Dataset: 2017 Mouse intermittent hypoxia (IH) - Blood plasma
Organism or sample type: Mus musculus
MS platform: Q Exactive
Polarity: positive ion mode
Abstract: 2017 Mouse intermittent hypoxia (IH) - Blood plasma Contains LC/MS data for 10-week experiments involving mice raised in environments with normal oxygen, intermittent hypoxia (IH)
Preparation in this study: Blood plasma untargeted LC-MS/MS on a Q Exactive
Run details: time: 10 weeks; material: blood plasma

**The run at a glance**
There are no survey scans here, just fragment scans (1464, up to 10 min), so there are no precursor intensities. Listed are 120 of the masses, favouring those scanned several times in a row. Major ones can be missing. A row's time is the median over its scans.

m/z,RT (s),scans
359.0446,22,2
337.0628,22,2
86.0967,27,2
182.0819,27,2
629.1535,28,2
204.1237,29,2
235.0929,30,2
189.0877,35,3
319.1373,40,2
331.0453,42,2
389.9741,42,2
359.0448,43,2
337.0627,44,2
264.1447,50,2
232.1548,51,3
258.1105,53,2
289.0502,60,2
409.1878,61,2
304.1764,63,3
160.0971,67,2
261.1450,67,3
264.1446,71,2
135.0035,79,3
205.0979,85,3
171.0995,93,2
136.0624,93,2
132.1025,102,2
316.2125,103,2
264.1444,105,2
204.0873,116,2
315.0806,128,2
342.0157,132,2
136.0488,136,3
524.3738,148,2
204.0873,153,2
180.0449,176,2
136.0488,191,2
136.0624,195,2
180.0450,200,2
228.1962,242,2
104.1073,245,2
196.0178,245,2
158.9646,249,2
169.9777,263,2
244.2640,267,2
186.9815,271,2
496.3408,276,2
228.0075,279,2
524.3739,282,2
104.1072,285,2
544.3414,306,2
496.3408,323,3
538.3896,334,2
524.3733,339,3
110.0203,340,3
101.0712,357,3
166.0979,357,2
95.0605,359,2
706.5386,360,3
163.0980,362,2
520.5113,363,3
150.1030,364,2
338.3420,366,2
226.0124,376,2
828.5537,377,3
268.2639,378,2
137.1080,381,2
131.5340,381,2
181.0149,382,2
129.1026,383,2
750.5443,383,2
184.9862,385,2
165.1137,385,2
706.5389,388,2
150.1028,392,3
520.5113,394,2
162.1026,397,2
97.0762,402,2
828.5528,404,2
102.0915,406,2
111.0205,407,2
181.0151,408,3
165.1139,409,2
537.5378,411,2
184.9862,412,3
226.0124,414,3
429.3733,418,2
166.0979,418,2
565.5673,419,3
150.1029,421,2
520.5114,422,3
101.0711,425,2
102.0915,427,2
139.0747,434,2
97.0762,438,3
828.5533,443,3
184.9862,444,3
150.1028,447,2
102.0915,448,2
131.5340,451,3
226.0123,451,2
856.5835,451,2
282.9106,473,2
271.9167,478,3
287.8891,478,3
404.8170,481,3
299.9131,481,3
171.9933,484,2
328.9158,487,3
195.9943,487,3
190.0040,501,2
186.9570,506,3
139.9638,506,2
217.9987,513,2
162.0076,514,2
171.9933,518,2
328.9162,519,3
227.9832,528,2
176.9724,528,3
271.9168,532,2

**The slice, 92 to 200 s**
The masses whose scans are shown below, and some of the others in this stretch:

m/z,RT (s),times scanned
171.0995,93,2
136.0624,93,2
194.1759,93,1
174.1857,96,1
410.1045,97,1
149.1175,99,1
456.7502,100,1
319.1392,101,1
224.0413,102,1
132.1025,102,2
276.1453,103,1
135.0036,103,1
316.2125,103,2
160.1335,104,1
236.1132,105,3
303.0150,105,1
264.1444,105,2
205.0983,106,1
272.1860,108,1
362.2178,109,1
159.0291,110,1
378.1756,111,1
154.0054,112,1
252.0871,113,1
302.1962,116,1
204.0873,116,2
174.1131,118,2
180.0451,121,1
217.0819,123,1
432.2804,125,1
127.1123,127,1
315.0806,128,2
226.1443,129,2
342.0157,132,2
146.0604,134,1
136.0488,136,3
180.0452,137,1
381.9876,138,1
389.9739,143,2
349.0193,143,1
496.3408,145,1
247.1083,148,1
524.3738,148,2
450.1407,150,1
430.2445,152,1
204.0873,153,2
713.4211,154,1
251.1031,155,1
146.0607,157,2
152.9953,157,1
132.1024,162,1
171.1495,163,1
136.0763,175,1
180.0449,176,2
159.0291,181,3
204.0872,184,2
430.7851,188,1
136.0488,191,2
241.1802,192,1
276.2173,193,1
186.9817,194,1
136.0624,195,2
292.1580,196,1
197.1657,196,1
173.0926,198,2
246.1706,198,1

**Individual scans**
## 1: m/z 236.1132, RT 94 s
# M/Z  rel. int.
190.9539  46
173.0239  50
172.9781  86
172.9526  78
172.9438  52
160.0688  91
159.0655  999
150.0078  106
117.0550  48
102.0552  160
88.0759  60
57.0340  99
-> triacetin, CC(=O)OCC(COC(C)=O)OC(C)=O; C9H14O6, [M+NH4]+. No standard was run.
Annotated peaks: 57.0340: C3H5O+ (C6H13NO5 lost); 117.0550: C5H9O3+ (C4H9NO3 lost); 159.0655: C7H11O4+ (C2H7NO2 lost)
Chance of each structure for C9H14O6 [M+NH4]+: triacetin, CC(=O)OCC(COC(C)=O)OC(C)=O: 0.90; something else: 0.10

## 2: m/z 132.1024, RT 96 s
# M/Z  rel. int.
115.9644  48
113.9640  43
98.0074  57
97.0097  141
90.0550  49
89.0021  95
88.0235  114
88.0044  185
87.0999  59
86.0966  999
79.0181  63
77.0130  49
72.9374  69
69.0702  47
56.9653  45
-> Likely formula C6H13NO2 ([M+H]+, ion C6H14NO2+). Likely class: Carboxylic acids and derivatives.
Annotated peaks: 69.0702: C5H9+ (CH5NO2 lost); 86.0966: C5H12N+ (CH2O2 lost); 90.0550: C3H8NO2+ (C3H6 lost)
Chance of each structure for C6H13NO2 [M+H]+: Leucine, CC(C)CC(N)C(=O)O: 0.13; Isoleucine, CCC(C)C(N)C(=O)O: 0.06; Norleucine, CCCCC(N)C(=O)O: 0.04; something else: 0.77

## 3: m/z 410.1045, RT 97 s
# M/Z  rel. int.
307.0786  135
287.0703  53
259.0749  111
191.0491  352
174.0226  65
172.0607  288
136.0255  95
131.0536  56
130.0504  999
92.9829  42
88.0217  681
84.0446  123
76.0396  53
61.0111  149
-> Likely formula C14H23N3O7S2 ([M+H]+, ion C14H24N3O7S2+). Likely class: Carboxylic acids and derivatives.
Annotated peaks: 61.0111: C2H5S+; 76.0396: C2H6NO2+; 84.0446: C4H6NO+; 88.0217: C3H6NS+; 130.0504: C5H8NO3+; 172.0607: C7H10NO4+; 174.0226: C6H8NO3S+; 259.0749: C10H15N2O4S+ (C4H9NO3S lost); 287.0703: C11H15N2O5S+ (C3H9NO2S lost); 307.0786: C11H19N2O4S2+ (C3H5NO3 lost)
Chance of each structure for C14H23N3O7S2 [M+H]+: CSCSCC(NC(=O)CCC(NC(C)=O)C(=O)O)C(=O)NCC(=O)O (in silico): 0.21; CSCSCC(NC(=O)C(CCC(=O)O)NC(C)=O)C(=O)NCC(=O)O: 0.08; something else: 0.71

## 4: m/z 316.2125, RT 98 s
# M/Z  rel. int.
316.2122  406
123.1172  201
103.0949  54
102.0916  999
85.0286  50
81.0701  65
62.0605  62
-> Likely formula C16H29NO5 ([M+H]+, ion C16H30NO5+). Likely class: Fatty Acyls.
Annotated peaks: 62.0605: C2H8NO+; 81.0701: C6H9+; 85.0286: C4H5O2+; 102.0916: C5H12NO+; 123.1172: C9H15+ (C7H15NO5 lost); 316.2122: C16H30NO5+ precursor
Chance of each structure for C16H29NO5 [M+H]+: COC(=O)CCC(=O)OCCN1C(C)(C)CC(O)CC1(C)C: 0.11; CC1(C)CC(OC(=O)CCCC(=O)O)CC(C)(C)N1CCO (in silico): 0.03; COC(=O)CCC(=O)OC1CC(C)(C)N(CCO)C(C)(C)C1 (in silico): 0.03; something else: 0.83

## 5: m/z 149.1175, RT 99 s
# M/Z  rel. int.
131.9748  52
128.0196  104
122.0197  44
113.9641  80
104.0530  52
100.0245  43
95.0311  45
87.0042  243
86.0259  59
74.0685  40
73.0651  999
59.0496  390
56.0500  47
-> Likely formula C7H16O3 ([M+H]+, ion C7H17O3+). Likely class: Organooxygen compounds.
Annotated peaks: 59.0496: C3H7O+ (C4H10O2 lost); 73.0651: C4H9O+ (C3H8O2 lost)
Chance of each structure for C7H16O3 [M+H]+: 1-(1-methoxypropan-2-yloxy)propan-2-ol, COCC(C)OCC(C)O: 0.13; 2-(2-methoxypropoxy)propan-1-ol, COC(C)COC(C)CO: 0.05; something else: 0.82

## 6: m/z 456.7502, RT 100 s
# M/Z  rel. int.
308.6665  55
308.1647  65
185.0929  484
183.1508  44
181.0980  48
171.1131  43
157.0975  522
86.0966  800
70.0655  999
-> Small ions: 86.0966 C5H12N+, 70.0655 C4H8N+. Possible markers: 86.0966 (leucine or isoleucine immonium), 70.0655 (proline immonium). No confident formula. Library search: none.

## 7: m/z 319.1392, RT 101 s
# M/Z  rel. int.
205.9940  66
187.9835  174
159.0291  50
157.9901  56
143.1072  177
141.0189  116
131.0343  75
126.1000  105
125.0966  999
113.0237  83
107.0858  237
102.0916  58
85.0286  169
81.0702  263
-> Ion formula C14H23O8+; adduct and structure open.
Annotated peaks: 81.0702: C6H9+; 85.0286: C4H5O2+; 107.0858: C8H11+; 113.0237: C5H5O3+; 125.0966: C8H13O+ (C6H10O7 lost); 131.0343: C5H7O4+ (C9H16O4 lost); 141.0189: C6H5O4+ (C8H18O4 lost); 143.1072: C8H15O2+ (C6H8O6 lost); 159.0291: C6H7O5+ (C8H16O3 lost)

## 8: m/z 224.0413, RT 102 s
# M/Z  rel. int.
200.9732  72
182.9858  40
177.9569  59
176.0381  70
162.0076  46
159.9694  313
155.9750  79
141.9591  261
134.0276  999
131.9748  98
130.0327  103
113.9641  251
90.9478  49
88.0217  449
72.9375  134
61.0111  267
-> Likely formula C7H13NO3S2 ([M+H]+, ion C7H14NO3S2+). Likely class: Carboxylic acids and derivatives.
Annotated peaks: 61.0111: C2H5S+ (C5H9NO3S lost); 88.0217: C3H6NS+ (C4H8O3S lost); 113.9641: C3NO2S+; 130.0327: C5H8NOS+ (C2H6O2S lost); 131.9748: C3H2NO3S+; 134.0276: C4H8NO2S+ (C3H6OS lost); 176.0381: C6H10NO3S+ (CH4S lost)
Chance of each structure for C7H13NO3S2 [M+H]+: 2-acetamido-3-(methylsulfanylmethylsulfanyl)propanoic acid, CSCSCC(NC(C)=O)C(=O)O: 0.41; 2-acetamido-4-(methyldisulfanyl)butanoic acid, CSSCCC(NC(C)=O)C(=O)O: 0.04; something else: 0.55

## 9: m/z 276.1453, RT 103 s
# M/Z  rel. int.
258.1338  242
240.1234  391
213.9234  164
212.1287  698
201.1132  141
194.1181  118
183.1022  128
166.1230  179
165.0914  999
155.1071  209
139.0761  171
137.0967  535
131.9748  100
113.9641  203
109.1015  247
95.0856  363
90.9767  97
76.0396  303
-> Likely formula C12H21NO6 ([M+H]+, ion C12H22NO6+). Likely class: Carboxylic acids and derivatives.
Annotated peaks: 76.0396: C2H6NO2+; 95.0856: C7H11+ (C5H11NO6 lost); 109.1015: C8H13+ (C4H9NO6 lost); 137.0967: C9H13O+ (C3H9NO5 lost); 139.0761: C8H11O2+ (C4H11NO4 lost); 155.1071: C9H15O2+ (C3H7NO4 lost); 165.0914: C10H13O2+; 166.1230: C10H16NO+ (C2H6O5 lost); 183.1022: C10H15O3+ (C2H7NO3 lost); 194.1181: C11H16NO2+; 201.1132: C10H17O4+ (C2H5NO2 lost); 212.1287: C11H18NO3+ (CH2O2 + H2O lost); 240.1234: C12H18NO4+ (2 H2O lost); 258.1338: C12H20NO5+ (H2O lost)

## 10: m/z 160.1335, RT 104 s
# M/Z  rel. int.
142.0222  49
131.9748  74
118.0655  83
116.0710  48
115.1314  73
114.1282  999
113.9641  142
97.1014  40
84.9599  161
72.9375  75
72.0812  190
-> Ion formula C8H18NO2+; adduct and structure open. Likely class: Carboxylic acids and derivatives.
Annotated peaks: 72.0812: C4H10N+ (C4H8O2 lost); 97.1014: C7H13+ (CH5NO2 lost); 114.1282: C7H16N+ (CH2O2 lost); 116.0710: C5H10NO2+ (C3H8 lost)

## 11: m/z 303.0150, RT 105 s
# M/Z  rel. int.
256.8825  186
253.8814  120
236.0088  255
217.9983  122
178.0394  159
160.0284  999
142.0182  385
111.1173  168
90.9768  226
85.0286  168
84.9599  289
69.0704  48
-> Small ions: 85.0286 C4H5O2+. No confident formula. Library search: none.

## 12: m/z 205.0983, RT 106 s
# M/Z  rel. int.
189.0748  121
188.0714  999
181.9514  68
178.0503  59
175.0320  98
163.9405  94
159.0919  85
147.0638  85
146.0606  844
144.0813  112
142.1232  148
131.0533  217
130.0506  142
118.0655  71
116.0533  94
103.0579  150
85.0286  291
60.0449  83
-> Likely formula C11H12N2O2 ([M+H]+, ion C11H13N2O2+).
Annotated peaks: 60.0449: C2H6NO+ (C9H7NO lost); 85.0286: C4H5O2+ (C7H8N2 lost); 118.0655: C8H8N+ (C3H5NO2 lost); 144.0813: C10H10N+ (CH3NO2 lost); 146.0606: C9H8NO+ (C2H5NO lost); 159.0919: C10H11N2+ (CH2O2 lost); 188.0714: C11H10NO2+ (NH3 lost)
Chance of each structure for C11H12N2O2 [M+H]+: Tryptophan, NC(Cc1c[nH]c2ccccc12)C(=O)O: 0.38; 2-(1H-indol-3-ylmethylamino)acetic acid, O=C(O)CNCc1c[nH]c2ccccc12: 0.04; something else: 0.58

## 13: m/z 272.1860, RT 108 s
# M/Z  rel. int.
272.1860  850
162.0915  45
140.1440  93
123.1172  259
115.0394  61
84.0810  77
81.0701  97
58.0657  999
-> Likely formula C14H25NO4 ([M+H]+, ion C14H26NO4+). Likely class: Fatty Acyls.
Annotated peaks: 58.0657: C3H8N+; 81.0701: C6H9+ (C8H17NO4 lost); 84.0810: C5H10N+ (C9H16O4 lost); 115.0394: C5H7O3+ (C9H19NO lost); 123.1172: C9H15+ (C5H11NO4 lost); 140.1440: C9H18N+ (C5H8O4 lost); 272.1860: C14H26NO4+ precursor
Chance of each structure for C14H25NO4 [M+H]+: COC(=O)CCC(=O)OC1CC(C)(C)NC(C)(C)C1: 0.25; CC1(C)CC(OC(=O)CCCC(=O)O)CC(C)(C)N1: 0.23; CC(CC(=O)OC1CC(C)(C)NC(C)(C)C1)C(=O)O: 0.04; something else: 0.48

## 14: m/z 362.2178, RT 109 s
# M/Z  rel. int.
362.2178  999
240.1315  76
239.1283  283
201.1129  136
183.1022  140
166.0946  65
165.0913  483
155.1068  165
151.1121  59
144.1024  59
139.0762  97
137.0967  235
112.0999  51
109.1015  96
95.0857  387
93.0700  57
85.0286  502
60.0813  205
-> [M+H]+ of CAR 10:1;O3, C17H31NO7.
Annotated peaks: 60.0813: C3H10N+; 85.0286: C4H5O2+; 93.0700: C7H9+; 95.0857: C7H11+; 109.1015: C8H13+; 137.0967: C9H13O+; 139.0762: C8H11O2+; 144.1024: C7H14NO2+; 151.1121: C10H15O+; 155.1068: C9H15O2+; 165.0913: C10H13O2+; 183.1022: C10H15O3+ (C7H17NO4 lost); 201.1129: C10H17O4+ (C7H15NO3 lost); 362.2178: C17H32NO7+ precursor

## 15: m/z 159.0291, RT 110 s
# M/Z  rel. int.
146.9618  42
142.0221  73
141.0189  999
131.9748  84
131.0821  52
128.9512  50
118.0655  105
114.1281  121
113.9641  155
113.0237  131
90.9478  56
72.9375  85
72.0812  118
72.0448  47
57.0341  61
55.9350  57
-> Likely formula C6H6O5 ([M+H]+, ion C6H7O5+).
Annotated peaks: 57.0341: C3H5O+ (C3H2O4 lost); 113.0237: C5H5O3+ (CH2O2 lost); 141.0189: C6H5O4+ (H2O lost)
Chance of each structure for C6H6O5 [M+H]+: O=c1cc(CO)oc(O)c1O (in silico): 0.12; 2-[(2S)-3-hydroxy-5-oxo-2H-furan-2-yl]acetic acid, O=C(O)CC1OC(=O)C=C1O: 0.05; something else: 0.83

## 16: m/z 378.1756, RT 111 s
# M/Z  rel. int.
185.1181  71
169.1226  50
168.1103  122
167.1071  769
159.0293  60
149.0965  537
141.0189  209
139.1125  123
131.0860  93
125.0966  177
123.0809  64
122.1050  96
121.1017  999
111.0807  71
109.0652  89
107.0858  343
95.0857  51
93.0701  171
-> Likely formula C16H24O9 ([M+NH4]+, ion C16H28NO9+).
Annotated peaks: 93.0701: C7H9+; 95.0857: C7H11+; 107.0858: C8H11+; 109.0652: C7H9O+; 111.0807: C7H11O+; 121.1017: C9H13+; 123.0809: C8H11O+; 125.0966: C8H13O+; 131.0860: C10H11+; 139.1125: C9H15O+; 141.0189: C6H5O4+; 149.0965: C10H13O+; 159.0293: C6H7O5+; 167.1071: C10H15O2+; 169.1226: C10H17O2+; 185.1181: C10H17O3+ (C6H11NO6 lost)

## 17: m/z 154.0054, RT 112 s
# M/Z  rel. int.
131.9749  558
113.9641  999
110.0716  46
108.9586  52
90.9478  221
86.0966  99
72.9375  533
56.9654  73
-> Reads as inorganic or metal-containing ion.

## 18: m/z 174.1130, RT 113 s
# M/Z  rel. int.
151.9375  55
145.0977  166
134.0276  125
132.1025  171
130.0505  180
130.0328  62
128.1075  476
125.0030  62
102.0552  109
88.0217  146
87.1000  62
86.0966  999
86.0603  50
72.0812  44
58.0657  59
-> Likely formula C8H15NO3 ([M+H]+, ion C8H16NO3+). Likely class: Carboxylic acids and derivatives.
Annotated peaks: 58.0657: C3H8N+ (C5H8O3 lost); 72.0812: C4H10N+ (C4H6O3 lost); 86.0603: C4H8NO+ (C4H8O2 lost); 86.0966: C5H12N+ (C3H4O3 lost); 102.0552: C4H8NO2+ (C4H8O lost); 128.1075: C7H14NO+ (CH2O2 lost); 130.0505: C5H8NO3+ (C3H8 lost); 132.1025: C6H14NO2+ (C2H2O lost)
Chance of each structure for C8H15NO3 [M+H]+: N-acetyl-l-leucine, CC(=O)NC(CC(C)C)C(=O)O: 0.41; N-Acetyl-allo-isoleucine, CCC(C)C(NC(C)=O)C(=O)O: 0.07; N-acetyl-d-norleucine, CCCCC(NC(C)=O)C(=O)O: 0.06; something else: 0.46

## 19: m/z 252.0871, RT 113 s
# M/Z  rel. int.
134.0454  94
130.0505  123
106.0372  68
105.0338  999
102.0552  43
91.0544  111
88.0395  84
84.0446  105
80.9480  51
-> Likely 2-(phenylcarbonylamino)pentanedioic acid, O=C(O)CCC(NC(=O)c1ccccc1)C(=O)O (C12H13NO5, [M+H]+). Likely class: Carboxylic acids and derivatives.
Annotated peaks: 84.0446: C4H6NO+ (C8H8O4 lost); 88.0395: C3H6NO2+ (C9H8O3 lost); 91.0544: C7H7+ (C5H7NO5 lost); 102.0552: C4H8NO2+ (C8H6O3 lost); 105.0338: C7H5O+ benzoyl; 130.0505: C5H8NO3+ (C7H6O2 lost); 134.0454: C4H8NO4+ (C8H6O lost)
Chance of each structure for C12H13NO5 [M+H]+: 2-(phenylcarbonylamino)pentanedioic acid, O=C(O)CCC(NC(=O)c1ccccc1)C(=O)O: 0.78; something else: 0.22

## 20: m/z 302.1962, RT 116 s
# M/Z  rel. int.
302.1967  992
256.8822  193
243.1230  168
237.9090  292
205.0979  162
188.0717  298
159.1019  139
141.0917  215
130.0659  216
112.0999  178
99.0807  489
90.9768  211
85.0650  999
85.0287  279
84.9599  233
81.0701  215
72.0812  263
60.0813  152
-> Likely formula C15H27NO5 ([M+H]+, ion C15H28NO5+).
Annotated peaks: 60.0813: C3H10N+; 72.0812: C4H10N+; 81.0701: C6H9+; 85.0287: C4H5O2+; 85.0650: C5H9O+; 99.0807: C6H11O+; 130.0659: C9H8N+; 141.0917: C8H13O2+ (C7H15NO3 lost); 159.1019: C8H15O3+ (C7H13NO2 lost); 243.1230: C12H19O5+ (C3H9N lost); 302.1967: C15H28NO5+ precursor

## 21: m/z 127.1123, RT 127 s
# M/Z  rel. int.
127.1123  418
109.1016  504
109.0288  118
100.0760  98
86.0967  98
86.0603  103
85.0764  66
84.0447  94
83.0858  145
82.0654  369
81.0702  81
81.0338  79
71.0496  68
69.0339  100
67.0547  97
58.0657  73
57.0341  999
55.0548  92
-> Likely formula C8H14O ([M+H]+, ion C8H15O+).
Annotated peaks: 55.0548: C4H7+ (C4H8O lost); 57.0341: C3H5O+ (C5H10 lost); 67.0547: C5H7+ (C3H8O lost); 69.0339: C4H5O+ (C4H10 lost); 71.0496: C4H7O+ (C4H8 lost); 81.0702: C6H9+ (C2H6O lost); 83.0858: C6H11+ (C2H4O lost); 109.1016: C8H13+ (H2O lost); 127.1123: C8H15O+ precursor
Chance of each structure for C8H14O [M+H]+: octenal, CCCCCC=CC=O: 0.47; Oct-1-en-3-one, C=CC(=O)CCCCC: 0.05; 5-methylhept-2-enal, CCC(C)CC=CC=O: 0.04; 4-ethylhex-2-enal, CCC(C=CC=O)CC: 0.03; something else: 0.41

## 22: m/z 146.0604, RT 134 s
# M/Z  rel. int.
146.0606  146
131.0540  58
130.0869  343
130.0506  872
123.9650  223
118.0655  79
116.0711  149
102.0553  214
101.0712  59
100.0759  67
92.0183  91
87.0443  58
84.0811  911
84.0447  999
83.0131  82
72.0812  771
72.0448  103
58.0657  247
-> Ion formula probably C9H8NO+. May be an in-source fragment. Some main peaks are unassigned, so the spectrum may be mixed.

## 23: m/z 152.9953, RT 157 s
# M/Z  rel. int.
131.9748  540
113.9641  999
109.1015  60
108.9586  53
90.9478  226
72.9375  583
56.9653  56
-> Reads as inorganic or metal-containing ion.

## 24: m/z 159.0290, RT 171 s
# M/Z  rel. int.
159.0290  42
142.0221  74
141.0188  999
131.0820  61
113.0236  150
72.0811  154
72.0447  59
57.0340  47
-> Likely formula C6H6O5 ([M+H]+, ion C6H7O5+).
Annotated peaks: 57.0340: C3H5O+ (C3H2O4 lost); 113.0236: C5H5O3+ (CH2O2 lost); 141.0188: C6H5O4+ (H2O lost); 159.0290: C6H7O5+ precursor
Chance of each structure for C6H6O5 [M+H]+: O=c1cc(CO)oc(O)c1O (in silico): 0.12; 2-[(2S)-3-hydroxy-5-oxo-2H-furan-2-yl]acetic acid, O=C(O)CC1OC(=O)C=C1O: 0.05; something else: 0.83

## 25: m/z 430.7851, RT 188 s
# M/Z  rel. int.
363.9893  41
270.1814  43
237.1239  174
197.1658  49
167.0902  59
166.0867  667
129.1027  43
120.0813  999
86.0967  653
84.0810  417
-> Small ions: 120.0813 C8H10N+, 86.0967 C5H12N+, 84.0810 C5H10N+. Possible markers: 120.0813 (phenylalanine immonium), 86.0967 (leucine or isoleucine immonium), 84.0810 (lysine or pipecolate immonium). No confident formula. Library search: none.

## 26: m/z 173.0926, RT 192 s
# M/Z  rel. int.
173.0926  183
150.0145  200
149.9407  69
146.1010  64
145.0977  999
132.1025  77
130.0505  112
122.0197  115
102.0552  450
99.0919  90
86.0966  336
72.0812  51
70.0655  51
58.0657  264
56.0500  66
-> Likely formula C7H12N2O3 ([M+H]+, ion C7H13N2O3+). Likely class: Carboxylic acids and derivatives.
Annotated peaks: 56.0500: C3H6N+ (C4H7NO3 lost); 58.0657: C3H8N+ (C4H5NO3 lost); 70.0655: C4H8N+ (C3H5NO3 lost); 72.0812: C4H10N+ (C3H3NO3 lost); 86.0966: C5H12N+ (C2HNO3 lost); 99.0919: C5H11N2+ (C2H2O3 lost); 102.0552: C4H8NO2+ (C3H5NO lost); 130.0505: C5H8NO3+ (C2H5N lost); 145.0977: C6H13N2O2+ (CO lost); 173.0926: C7H13N2O3+ precursor
Chance of each structure for C7H12N2O3 [M+H]+: 2-(4-methyl-2-oxopiperazin-1-yl)acetic acid, CN1CCN(CC(=O)O)C(=O)C1: 0.09; 1,4-dimethyl-5-oxopiperazine-2-carboxylic acid, CN1CC(C(=O)O)N(C)CC1=O: 0.04; something else: 0.87

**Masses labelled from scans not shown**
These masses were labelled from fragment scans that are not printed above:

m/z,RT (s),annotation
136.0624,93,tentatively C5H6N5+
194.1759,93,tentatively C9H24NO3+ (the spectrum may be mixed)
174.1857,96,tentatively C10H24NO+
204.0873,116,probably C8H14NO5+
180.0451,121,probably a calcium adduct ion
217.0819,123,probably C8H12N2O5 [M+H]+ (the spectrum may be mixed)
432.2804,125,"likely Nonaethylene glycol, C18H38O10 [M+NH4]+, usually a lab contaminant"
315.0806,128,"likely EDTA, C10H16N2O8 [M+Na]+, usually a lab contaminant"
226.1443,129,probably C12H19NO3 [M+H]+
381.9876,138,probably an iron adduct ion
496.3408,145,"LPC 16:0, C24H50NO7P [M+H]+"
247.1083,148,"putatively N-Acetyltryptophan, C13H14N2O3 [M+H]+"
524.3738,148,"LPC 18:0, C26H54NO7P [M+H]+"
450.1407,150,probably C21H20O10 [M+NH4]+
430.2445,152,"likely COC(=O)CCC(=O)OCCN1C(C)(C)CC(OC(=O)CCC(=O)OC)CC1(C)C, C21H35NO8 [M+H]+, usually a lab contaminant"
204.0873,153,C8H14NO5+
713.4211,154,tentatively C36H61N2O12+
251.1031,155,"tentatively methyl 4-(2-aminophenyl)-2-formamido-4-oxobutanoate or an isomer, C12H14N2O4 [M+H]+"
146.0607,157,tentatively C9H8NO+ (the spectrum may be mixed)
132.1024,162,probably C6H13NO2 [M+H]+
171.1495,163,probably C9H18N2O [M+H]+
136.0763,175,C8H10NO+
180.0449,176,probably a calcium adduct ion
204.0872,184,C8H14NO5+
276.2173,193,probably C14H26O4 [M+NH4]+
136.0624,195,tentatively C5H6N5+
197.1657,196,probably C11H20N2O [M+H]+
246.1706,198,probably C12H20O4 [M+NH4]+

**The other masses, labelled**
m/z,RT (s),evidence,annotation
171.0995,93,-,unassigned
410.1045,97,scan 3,probably C14H23N3O7S2 [M+H]+
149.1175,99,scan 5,probably C7H16O3 [M+H]+
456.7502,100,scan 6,unassigned
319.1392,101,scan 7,C14H23O8+
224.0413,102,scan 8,probably C7H13NO3S2 [M+H]+
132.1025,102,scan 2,probably C6H13NO2 [M+H]+
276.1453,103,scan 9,probably C12H21NO6 [M+H]+
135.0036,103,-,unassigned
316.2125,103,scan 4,probably C16H29NO5 [M+H]+
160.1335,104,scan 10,C8H18NO2+
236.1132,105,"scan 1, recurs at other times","triacetin, C9H14O6 [M+NH4]+ (perhaps background, or a peak's tail)"
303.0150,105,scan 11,unassigned
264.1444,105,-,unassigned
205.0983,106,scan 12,probably C11H12N2O2 [M+H]+
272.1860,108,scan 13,probably C14H25NO4 [M+H]+
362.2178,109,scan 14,"CAR 10:1;O3, C17H31NO7 [M+H]+"
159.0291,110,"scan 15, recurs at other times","probably C6H6O5 [M+H]+ (perhaps background, or a peak's tail)"
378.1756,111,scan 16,probably C16H24O9 [M+NH4]+
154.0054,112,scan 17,probably an inorganic or metal-containing ion
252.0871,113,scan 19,"likely 2-(phenylcarbonylamino)pentanedioic acid, C12H13NO5 [M+H]+"
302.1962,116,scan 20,probably C15H27NO5 [M+H]+
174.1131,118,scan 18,probably C8H15NO3 [M+H]+
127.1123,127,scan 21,probably C8H14O [M+H]+
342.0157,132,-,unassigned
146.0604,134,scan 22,tentatively C9H8NO+ (the spectrum may be mixed)
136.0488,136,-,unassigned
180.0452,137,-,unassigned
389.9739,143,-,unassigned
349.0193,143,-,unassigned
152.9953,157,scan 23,probably an inorganic or metal-containing ion
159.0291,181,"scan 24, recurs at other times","probably C6H6O5 [M+H]+ (perhaps background, or a peak's tail)"
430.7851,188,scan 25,unassigned
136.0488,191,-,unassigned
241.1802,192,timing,probably [M+H-H2O]+ of the molecule that gives 276.2173 (C14H26O4)
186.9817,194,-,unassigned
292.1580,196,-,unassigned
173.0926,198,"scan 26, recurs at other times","probably C7H12N2O3 [M+H]+ (perhaps background, or a peak's tail)"

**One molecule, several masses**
- At 193 s, 2 masses probably come from one molecule, C14H26O4: 276.2173 [M+NH4]+ and 241.1802 [M+H-H2O]+.